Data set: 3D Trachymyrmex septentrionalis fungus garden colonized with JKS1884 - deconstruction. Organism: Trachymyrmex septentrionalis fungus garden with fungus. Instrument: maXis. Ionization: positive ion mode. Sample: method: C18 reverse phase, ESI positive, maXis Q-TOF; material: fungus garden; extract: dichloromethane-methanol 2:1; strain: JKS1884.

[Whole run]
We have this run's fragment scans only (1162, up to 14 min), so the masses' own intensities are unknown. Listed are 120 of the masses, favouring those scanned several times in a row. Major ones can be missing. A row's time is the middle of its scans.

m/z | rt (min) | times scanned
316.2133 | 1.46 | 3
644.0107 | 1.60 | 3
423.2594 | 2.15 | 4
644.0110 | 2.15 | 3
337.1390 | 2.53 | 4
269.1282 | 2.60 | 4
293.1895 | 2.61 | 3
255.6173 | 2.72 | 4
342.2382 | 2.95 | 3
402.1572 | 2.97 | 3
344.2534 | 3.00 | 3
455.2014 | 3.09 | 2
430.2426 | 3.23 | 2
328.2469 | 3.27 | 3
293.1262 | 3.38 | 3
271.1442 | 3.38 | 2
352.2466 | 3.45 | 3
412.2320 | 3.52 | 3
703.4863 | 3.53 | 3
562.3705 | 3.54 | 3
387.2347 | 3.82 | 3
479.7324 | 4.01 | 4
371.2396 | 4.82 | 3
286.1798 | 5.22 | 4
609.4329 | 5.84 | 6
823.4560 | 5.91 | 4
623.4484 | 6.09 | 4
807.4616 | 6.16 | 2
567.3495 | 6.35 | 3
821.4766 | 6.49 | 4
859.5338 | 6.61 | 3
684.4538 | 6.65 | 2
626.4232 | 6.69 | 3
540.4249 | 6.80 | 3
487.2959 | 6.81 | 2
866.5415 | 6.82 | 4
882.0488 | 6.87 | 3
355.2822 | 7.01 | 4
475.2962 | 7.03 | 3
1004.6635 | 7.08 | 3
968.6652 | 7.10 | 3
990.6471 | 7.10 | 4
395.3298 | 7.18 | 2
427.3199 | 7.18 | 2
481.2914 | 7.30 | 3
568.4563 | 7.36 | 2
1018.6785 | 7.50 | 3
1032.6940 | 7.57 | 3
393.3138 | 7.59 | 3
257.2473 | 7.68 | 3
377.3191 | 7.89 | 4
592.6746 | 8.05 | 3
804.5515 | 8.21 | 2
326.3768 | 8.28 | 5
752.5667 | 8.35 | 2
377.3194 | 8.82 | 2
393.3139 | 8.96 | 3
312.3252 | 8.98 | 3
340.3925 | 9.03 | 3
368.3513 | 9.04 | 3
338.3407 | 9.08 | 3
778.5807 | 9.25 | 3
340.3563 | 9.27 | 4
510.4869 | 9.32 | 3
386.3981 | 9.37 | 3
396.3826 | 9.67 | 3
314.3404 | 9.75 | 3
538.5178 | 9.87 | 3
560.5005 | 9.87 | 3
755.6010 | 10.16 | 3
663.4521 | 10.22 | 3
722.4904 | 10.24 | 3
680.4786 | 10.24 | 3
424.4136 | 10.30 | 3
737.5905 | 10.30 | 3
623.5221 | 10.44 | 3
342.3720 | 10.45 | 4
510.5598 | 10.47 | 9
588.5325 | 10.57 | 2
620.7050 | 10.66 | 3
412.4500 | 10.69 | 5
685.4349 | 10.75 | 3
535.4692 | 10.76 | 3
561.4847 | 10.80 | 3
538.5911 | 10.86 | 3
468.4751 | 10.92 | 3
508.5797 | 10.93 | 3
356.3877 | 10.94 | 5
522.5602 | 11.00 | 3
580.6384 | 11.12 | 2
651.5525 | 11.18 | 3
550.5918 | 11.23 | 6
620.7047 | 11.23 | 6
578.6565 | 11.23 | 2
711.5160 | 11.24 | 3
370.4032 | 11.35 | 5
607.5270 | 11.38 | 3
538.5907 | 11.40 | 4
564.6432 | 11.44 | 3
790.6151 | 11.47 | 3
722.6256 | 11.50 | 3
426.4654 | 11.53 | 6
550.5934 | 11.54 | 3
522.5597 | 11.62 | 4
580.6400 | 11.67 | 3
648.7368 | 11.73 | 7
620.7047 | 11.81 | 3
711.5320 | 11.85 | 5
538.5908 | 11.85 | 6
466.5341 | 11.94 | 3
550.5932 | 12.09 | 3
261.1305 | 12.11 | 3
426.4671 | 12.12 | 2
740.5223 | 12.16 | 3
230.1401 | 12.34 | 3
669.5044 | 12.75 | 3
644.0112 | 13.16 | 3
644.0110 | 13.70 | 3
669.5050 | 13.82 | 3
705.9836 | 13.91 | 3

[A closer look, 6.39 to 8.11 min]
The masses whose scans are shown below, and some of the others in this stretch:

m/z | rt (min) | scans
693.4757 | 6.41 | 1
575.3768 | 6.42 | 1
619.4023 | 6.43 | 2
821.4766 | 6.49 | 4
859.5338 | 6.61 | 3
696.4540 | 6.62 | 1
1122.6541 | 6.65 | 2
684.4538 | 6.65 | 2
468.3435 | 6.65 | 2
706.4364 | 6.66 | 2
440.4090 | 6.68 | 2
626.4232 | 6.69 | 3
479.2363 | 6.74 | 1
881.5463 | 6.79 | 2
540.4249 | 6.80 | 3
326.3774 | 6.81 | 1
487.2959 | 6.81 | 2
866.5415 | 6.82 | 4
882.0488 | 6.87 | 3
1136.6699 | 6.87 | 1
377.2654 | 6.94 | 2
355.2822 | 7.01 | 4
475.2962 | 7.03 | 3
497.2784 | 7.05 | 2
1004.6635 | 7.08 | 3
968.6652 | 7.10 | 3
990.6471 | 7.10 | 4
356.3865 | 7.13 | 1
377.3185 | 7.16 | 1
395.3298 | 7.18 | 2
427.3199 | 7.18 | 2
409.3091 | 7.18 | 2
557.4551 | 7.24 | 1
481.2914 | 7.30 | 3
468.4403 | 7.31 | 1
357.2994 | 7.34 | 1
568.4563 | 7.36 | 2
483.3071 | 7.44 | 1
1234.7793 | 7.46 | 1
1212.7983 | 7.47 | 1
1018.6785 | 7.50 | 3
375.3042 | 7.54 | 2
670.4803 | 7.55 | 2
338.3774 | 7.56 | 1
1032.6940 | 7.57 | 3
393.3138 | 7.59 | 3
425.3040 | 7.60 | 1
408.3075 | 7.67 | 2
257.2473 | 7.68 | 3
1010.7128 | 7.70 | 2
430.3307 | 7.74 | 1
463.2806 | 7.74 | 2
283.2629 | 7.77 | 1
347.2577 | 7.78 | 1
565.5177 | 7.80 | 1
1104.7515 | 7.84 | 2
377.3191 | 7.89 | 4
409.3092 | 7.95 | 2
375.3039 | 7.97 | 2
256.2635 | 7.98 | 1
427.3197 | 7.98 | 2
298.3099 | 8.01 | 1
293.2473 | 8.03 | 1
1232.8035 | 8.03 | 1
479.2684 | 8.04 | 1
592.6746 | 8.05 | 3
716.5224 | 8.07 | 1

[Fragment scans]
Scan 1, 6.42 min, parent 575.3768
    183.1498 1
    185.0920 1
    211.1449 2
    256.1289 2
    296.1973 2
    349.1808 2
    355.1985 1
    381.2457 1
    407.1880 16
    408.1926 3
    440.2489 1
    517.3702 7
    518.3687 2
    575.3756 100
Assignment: Fragments: 517.3702 C26H54NaO8+, 407.1880 C16H32NaO10+. Likely formula C28H56O10 ([M+Na]+, ion C28H56NaO10+).
Chance of each structure for C28H56O10 [M+Na]+: CCCCCCCCCCCCOCCOCCOCCOCCOCCOCCOCCOCC(=O)O 45%; CCCCCCCCCCCCOC(=O)COCCOCCOCCOCCOCCOCCOCCO (in silico) 5%; something else 50%

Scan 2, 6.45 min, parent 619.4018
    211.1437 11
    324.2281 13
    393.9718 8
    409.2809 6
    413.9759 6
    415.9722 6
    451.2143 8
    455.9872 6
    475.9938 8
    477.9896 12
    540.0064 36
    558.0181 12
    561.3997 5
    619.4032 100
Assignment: Best ion formula, uncertain: C30H60NaO11+.

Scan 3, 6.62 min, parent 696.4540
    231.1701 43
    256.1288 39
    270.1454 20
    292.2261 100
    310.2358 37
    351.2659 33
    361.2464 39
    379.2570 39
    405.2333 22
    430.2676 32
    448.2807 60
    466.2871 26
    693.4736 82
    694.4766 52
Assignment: Assigned ions: 466.2871 C19H40N5O8+, 448.2807 C24H38N3O5+, 351.2659 C20H35N2O3+, 292.2261 C18H30NO2+, 256.1288 C11H18N3O4+, 231.1701 C11H23N2O3+. Likely formula C35H61N5O9 ([M+H]+, ion C35H62N5O9+). Class: Peptidomimetics.
Chance of each structure for C35H61N5O9 [M+H]+: Stephensiolide J, CCCCCCCCC=CCCCC(=O)NC1C(=O)NC(CO)C(=O)NC(CO)C(=O)NC(C(C)C)C(=O)NC(C(C)CC)C(=O)OC1C 18%; something else 82%

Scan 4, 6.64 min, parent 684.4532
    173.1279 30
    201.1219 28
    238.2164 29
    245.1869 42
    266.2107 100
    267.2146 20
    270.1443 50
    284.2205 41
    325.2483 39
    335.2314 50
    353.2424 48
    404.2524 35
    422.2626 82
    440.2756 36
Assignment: Peaks explained: 270.1443 C12H20N3O4+, 266.2107 C16H28NO2+. Likely formula C34H61N5O9 ([M+H]+, ion C34H62N5O9+). Class: Peptidomimetics.

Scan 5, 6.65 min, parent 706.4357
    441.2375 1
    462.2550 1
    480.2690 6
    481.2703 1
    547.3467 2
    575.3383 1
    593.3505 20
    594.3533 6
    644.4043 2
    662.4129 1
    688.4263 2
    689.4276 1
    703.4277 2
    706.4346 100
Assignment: Appears at about the same time as scan 4, and together they fit one molecule, C34H61N5O9, as [M+H]+ there and [M+Na]+ here. That would make the ion C34H61N5NaO9+.
Chance of each structure for C34H61N5O9 [M+Na]+: Stephensiolide K, CCCCCCCCCCCC(=O)NC1C(=O)NC(CO)C(=O)NC(CO)C(=O)NC(C(C)CC)C(=O)NC(C(C)CC)C(=O)OC1C 18%; CCCCCCC1CC(=O)NC(CC(C)C)C(=O)NC(CO)C(=O)NC(C(C)O)C(=O)NC(CC(C)C)C(=O)NC(C(C)CC)C(=O)O1 (in silico) 3%; something else 79%

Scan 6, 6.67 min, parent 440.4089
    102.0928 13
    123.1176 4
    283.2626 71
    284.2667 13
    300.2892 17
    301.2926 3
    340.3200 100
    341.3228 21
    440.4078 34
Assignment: Fragment formulas: 340.3200 C21H42NO2+, 300.2892 C18H38NO2+, 283.2626 C18H35O2+. Likely formula C27H53NO3 ([M+H]+, ion C27H54NO3+).
Chance of each structure for C27H53NO3 [M+H]+: CCCCCCCCCCCCCCCC(=O)OCCN1C(C)(C)CC(O)CC1(C)C (in silico) 20%; something else 80%

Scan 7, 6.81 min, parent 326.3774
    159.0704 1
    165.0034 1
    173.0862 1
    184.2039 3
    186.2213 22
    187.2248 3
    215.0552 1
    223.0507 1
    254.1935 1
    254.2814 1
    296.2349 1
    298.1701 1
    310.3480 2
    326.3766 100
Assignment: Fragment formulas: 310.3480 C21H44N+, 186.2213 C12H28N+. Didecyl-dimethylammonium, CCCCCCCCCC[N+](C)(C)CCCCCCCCCC or a close isomer (C22H48N, [M]+). Class: Organonitrogen compounds.
Chance of each structure for C22H48N [M]+: Didecyl-dimethylammonium, CCCCCCCCCC[N+](C)(C)CCCCCCCCCC 47%; something else 53%

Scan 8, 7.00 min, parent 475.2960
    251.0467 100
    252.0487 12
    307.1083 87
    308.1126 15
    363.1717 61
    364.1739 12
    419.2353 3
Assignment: Assigned ions: 363.1717 C20H28O4P+, 307.1083 C16H20O4P+, 251.0467 C12H12O4P+. Likely formula C28H43O4P ([M+H]+, ion C28H44O4P+). Class: Organic phosphoric acids and derivatives.

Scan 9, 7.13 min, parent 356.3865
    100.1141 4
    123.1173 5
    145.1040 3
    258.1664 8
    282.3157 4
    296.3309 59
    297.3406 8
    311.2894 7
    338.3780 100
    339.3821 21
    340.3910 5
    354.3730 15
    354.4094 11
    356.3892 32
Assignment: Fragments: 338.3780 C23H48N+, 296.3309 C20H42N+. Likely formula C23H49NO ([M+H]+, ion C23H50NO+).

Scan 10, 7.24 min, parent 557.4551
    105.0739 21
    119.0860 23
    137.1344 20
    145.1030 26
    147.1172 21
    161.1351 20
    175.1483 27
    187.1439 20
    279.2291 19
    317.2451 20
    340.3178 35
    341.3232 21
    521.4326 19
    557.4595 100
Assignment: Best ion formula, uncertain: C36H61O4+. This ion alone may not settle the call.

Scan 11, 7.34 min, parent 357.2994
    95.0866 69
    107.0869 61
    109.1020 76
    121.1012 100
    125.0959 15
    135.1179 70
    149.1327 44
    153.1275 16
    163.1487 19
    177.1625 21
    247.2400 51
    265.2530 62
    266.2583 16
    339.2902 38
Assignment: Fragments: 265.2530 C18H33O+, 121.1012 C9H13+, 109.1020 C8H13+. Likely formula C21H40O4 ([M+H]+, ion C21H41O4+). Class: Glycerolipids.

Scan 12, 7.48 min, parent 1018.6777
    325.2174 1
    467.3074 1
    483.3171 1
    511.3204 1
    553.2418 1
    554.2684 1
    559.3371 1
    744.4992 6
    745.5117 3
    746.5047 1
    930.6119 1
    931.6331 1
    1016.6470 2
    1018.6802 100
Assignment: Assigned product ions: 931.6331 C51H87N4O11+, 930.6119 C50H84N5O11+. The ion is C53H92N7O12+.

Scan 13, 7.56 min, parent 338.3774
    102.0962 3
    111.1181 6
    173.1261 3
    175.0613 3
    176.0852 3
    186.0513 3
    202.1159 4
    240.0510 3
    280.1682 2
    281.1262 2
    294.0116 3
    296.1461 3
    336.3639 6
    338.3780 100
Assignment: Best ion formula, uncertain: C23H48N+. This scan alone may not settle the call.

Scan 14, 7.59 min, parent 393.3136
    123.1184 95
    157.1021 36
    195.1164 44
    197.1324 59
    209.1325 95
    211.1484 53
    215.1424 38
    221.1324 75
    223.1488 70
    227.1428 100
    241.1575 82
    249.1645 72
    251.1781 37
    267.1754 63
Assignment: Assigned product ions: 241.1575 C17H21O+, 227.1428 C16H19O+, 221.1324 C17H17+, 209.1325 C16H17+. Best ion formula, uncertain: C28H41O+.

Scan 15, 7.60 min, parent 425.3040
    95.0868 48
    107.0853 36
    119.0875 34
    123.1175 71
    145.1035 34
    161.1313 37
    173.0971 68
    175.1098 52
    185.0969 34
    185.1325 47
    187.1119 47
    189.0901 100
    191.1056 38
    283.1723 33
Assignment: Fragment formulas: 191.1056 C12H15O2+, 189.0901 C12H13O2+, 187.1119 C13H15O+, 185.1325 C14H17+, 123.1175 C9H15+, 107.0853 C8H11+. Best ion formula, uncertain: C28H41O3+.

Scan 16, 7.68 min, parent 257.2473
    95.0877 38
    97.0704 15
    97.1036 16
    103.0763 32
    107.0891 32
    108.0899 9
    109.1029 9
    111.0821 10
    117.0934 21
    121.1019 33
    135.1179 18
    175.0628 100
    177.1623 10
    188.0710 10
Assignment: Fragments: 121.1019 C9H13+, 103.0763 C5H11O2+. Best ion formula, uncertain: C16H33O2+. Some main peaks are unassigned, so the spectrum may be mixed.

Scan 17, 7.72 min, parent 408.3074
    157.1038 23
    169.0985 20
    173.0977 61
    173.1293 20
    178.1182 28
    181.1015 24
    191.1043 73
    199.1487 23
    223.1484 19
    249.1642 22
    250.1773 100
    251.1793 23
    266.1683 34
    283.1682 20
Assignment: Best ion formula, uncertain: C22H43NNaO4+. This scan alone may not settle the call.

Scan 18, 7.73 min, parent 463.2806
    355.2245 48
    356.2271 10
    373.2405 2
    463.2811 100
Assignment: Likely formula C28H40O4 ([M+Na]+, ion C28H40NaO4+).
Chance of each structure for C28H40O4 [M+Na]+: Jiangxienone, CC(C)C(C)C=CC(C)C1CCC2C(=CC(=O)OC3(C)CCC=CC3=O)C(=O)CCC21C 48%; something else 52%

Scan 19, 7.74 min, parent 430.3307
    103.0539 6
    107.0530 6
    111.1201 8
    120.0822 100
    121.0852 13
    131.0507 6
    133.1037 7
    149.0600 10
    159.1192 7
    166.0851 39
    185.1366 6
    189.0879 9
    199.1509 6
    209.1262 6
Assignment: Assigned ions: 149.0600 C9H9O2+, 103.0539 C8H7+. The ion is C27H44NO3+.

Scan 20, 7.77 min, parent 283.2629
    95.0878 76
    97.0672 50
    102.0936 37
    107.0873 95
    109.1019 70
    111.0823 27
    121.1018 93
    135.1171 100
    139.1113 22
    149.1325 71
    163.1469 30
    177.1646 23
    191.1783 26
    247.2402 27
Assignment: Best ion formula, uncertain: C18H35O2+. This scan alone may not settle the call. Some main peaks are unassigned, so the spectrum may be mixed.

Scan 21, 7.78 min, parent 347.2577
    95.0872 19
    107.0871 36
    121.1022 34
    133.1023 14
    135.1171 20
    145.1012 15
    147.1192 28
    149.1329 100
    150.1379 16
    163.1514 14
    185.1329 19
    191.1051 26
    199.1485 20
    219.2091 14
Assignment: Likely formula C22H34O3 ([M+H]+, ion C22H35O3+).

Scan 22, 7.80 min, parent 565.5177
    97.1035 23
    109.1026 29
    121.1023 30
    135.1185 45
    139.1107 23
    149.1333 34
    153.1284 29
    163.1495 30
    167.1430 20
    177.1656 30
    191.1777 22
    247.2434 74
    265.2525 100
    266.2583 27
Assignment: The ion is C36H69O4+. This scan alone may not settle the call.

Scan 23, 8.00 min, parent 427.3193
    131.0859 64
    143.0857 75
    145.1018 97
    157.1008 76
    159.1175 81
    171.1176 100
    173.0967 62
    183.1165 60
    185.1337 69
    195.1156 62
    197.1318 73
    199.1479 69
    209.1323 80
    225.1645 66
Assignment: The ion is C28H43O3+. This scan alone may not settle the call.

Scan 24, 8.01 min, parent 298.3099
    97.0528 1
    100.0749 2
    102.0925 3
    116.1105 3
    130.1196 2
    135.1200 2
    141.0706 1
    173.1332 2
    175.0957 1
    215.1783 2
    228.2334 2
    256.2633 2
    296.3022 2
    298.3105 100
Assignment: Mass differences fit C3H6 to 256.2633. Peaks explained: 256.2633 C16H34NO+, 228.2334 C14H30NO+, 100.0749 C5H10NO+. Best ion formula, uncertain: C19H40NO+.

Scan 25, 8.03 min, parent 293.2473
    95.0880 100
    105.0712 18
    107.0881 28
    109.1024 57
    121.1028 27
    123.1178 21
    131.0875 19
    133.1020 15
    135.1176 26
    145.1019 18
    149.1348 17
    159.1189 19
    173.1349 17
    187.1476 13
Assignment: Small ions: 135.1176 C10H15+, 133.1020 C10H13+. Formula: undetermined. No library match.

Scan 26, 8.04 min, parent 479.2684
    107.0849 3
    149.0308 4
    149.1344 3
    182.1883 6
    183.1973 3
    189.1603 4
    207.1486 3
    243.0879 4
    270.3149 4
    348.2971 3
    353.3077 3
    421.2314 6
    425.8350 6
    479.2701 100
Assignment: Best ion formula, uncertain: C28H41NaO3P+. This ion alone may not settle the call.

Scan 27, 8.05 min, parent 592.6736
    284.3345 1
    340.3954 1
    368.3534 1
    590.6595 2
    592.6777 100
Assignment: The ion is C41H86N+.

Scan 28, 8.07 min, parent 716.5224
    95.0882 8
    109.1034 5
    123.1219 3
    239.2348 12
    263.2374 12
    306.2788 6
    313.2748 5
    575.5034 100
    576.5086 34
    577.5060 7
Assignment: Peaks explained: 575.5034 C37H67O4+, 306.2788 C20H36NO+, 263.2374 C18H31O+. [M+H]+ of PE 34:2, C39H74NO8P (rule-based lipid annotation).

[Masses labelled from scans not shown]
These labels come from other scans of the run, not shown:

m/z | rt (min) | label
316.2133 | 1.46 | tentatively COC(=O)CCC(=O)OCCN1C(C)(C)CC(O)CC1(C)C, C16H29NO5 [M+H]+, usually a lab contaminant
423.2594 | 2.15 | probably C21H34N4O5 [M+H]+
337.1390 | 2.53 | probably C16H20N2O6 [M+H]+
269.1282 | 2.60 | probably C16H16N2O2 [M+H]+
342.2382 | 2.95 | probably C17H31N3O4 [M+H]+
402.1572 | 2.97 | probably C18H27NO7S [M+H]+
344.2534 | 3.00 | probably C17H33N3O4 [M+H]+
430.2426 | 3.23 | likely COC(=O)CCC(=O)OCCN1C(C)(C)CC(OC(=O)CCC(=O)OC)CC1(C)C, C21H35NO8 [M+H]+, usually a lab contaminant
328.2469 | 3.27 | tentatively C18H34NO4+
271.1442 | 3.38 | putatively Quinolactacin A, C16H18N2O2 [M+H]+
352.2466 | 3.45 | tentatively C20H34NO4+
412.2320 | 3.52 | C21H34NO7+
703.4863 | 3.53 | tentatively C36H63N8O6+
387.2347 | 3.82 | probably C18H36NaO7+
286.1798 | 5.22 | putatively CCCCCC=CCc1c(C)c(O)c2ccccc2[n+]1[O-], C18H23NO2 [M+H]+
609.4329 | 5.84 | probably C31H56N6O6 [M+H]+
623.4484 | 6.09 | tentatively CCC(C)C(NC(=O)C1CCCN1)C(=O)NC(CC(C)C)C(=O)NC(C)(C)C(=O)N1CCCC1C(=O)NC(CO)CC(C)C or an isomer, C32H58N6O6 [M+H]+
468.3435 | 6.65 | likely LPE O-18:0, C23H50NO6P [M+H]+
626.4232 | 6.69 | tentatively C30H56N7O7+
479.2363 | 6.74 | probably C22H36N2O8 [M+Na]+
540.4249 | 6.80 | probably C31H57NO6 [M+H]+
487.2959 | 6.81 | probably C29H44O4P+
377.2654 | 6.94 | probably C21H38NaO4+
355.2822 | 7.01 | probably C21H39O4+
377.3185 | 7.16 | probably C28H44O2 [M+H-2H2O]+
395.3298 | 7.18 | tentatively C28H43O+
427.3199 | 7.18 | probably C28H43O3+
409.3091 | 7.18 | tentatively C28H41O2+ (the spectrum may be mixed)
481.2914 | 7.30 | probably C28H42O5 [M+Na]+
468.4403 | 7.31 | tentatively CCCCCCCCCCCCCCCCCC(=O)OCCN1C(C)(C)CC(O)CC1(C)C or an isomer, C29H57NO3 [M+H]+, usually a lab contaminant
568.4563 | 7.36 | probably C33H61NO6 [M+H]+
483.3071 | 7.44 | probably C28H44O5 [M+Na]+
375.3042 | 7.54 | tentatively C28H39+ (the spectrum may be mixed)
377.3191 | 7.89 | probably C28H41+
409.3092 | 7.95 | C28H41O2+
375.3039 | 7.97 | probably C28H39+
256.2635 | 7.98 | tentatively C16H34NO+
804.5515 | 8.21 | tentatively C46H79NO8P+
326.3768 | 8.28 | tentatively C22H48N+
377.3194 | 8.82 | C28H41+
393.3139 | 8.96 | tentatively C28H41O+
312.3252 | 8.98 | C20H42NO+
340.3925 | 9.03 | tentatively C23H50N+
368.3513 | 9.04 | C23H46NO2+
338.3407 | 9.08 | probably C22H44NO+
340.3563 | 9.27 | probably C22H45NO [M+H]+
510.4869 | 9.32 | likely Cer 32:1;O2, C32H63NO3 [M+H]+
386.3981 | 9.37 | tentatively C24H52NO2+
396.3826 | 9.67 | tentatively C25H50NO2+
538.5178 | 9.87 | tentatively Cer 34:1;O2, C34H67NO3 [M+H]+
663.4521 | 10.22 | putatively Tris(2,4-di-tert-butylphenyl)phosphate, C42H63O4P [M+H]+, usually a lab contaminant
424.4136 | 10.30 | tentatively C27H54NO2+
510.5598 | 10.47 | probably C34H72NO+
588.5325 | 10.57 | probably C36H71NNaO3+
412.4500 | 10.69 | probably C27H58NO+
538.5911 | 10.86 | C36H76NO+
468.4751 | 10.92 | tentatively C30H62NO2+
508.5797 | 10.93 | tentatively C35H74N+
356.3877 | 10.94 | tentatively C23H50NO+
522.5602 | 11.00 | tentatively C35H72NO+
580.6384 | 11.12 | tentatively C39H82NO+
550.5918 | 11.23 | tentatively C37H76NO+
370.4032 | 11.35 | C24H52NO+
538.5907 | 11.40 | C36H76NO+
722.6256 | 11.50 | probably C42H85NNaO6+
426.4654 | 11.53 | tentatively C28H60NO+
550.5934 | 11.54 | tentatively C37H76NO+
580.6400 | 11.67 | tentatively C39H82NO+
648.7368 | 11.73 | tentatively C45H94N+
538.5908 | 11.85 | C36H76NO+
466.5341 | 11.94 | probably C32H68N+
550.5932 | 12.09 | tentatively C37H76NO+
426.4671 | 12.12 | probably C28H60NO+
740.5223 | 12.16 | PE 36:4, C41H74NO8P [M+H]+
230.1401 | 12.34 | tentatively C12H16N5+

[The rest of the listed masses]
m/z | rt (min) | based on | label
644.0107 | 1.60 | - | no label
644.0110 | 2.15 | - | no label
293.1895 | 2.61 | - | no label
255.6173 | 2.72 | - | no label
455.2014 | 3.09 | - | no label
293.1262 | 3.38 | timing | probably [M+Na]+ of the molecule that gives 271.1442 (putatively Quinolactacin A)
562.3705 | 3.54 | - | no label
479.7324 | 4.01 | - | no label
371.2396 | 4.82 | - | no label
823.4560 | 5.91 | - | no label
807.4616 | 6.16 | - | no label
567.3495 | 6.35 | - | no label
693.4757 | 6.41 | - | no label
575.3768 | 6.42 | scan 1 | probably C28H56O10 [M+Na]+
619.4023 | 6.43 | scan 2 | tentatively C30H60NaO11+
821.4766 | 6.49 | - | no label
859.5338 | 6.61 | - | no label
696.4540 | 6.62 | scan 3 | probably C35H61N5O9 [M+H]+
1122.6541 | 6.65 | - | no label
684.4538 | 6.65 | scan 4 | probably C34H61N5O9 [M+H]+
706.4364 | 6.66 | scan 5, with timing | probably [M+Na]+ of the molecule that gives 684.4538 (C34H61N5O9)
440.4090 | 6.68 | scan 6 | probably C27H53NO3 [M+H]+
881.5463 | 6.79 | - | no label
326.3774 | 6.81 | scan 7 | Didecyl-dimethylammonium or an isomer, C22H48N [M]+, usually a lab contaminant
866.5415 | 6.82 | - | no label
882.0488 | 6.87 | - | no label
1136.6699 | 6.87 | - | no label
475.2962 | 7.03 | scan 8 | probably C28H43O4P [M+H]+
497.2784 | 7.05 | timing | probably [M+Na]+ of the molecule that gives 475.2962 (C28H43O4P)
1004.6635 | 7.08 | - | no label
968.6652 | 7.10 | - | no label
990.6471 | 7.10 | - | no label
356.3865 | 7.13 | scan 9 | probably C23H49NO [M+H]+
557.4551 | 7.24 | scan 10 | tentatively C36H61O4+
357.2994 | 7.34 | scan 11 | probably C21H40O4 [M+H]+
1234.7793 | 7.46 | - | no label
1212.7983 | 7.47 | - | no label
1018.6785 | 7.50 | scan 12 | C53H92N7O12+
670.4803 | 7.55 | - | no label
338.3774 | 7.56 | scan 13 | tentatively C23H48N+
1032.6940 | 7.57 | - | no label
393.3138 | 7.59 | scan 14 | tentatively C28H41O+
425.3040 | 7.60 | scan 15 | tentatively C28H41O3+
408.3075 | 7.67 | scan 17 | tentatively C22H43NNaO4+
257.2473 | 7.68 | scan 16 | tentatively C16H33O2+ (the spectrum may be mixed)
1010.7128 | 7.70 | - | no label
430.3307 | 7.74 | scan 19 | probably C27H44NO3+
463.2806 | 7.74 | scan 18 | probably C28H40O4 [M+Na]+
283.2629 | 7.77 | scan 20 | tentatively C18H35O2+ (the spectrum may be mixed)
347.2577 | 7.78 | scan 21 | probably C22H34O3 [M+H]+
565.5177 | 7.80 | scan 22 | probably C36H69O4+
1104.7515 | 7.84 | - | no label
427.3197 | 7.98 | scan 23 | probably C28H43O3+
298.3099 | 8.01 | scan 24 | tentatively C19H40NO+
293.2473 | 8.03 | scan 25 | no label
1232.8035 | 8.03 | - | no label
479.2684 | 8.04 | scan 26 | tentatively C28H41NaO3P+
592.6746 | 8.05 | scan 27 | probably C41H86N+
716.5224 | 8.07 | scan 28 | PE 34:2, C39H74NO8P [M+H]+
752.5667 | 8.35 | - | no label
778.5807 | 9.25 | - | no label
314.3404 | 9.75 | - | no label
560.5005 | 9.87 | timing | probably [M+Na]+ of the molecule that gives 538.5178 (tentatively Cer 34:1;O2)
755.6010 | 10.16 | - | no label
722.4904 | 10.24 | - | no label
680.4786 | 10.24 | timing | probably [M+NH4]+ of the molecule that gives 663.4521 (putatively Tris(2,4-di-tert-butylphenyl)phosphate), usually a lab contaminant
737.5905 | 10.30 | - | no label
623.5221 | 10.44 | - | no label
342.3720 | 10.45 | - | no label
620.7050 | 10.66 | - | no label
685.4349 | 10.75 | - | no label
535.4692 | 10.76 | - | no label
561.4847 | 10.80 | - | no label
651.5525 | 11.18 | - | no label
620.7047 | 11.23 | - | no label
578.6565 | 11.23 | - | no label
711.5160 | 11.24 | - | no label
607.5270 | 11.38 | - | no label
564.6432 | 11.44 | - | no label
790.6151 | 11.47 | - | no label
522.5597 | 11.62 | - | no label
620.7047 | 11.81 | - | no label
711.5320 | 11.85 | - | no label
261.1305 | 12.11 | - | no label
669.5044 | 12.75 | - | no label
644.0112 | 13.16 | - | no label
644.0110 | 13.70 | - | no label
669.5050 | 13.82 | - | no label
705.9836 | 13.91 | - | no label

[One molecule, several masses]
- At 3.38 min, 2 masses probably come from one molecule, putatively Quinolactacin A (C16H18N2O2): 271.1442 [M+H]+ and 293.1262 [M+Na]+.
- At 6.65 min, 2 masses probably come from one molecule, C34H61N5O9: 684.4538 [M+H]+ and 706.4364 [M+Na]+.
- At 7.03 min, 2 masses probably come from one molecule, C28H43O4P: 475.2962 [M+H]+ and 497.2784 [M+Na]+.
- At 9.87 min, 2 masses probably come from one molecule, tentatively Cer 34:1;O2 (C34H67NO3): 538.5178 [M+H]+ and 560.5005 [M+Na]+.
- At 10.22 min, 2 masses probably come from one molecule, putatively Tris(2,4-di-tert-butylphenyl)phosphate (C42H63O4P), usually a lab contaminant: 663.4521 [M+H]+ and 680.4786 [M+NH4]+.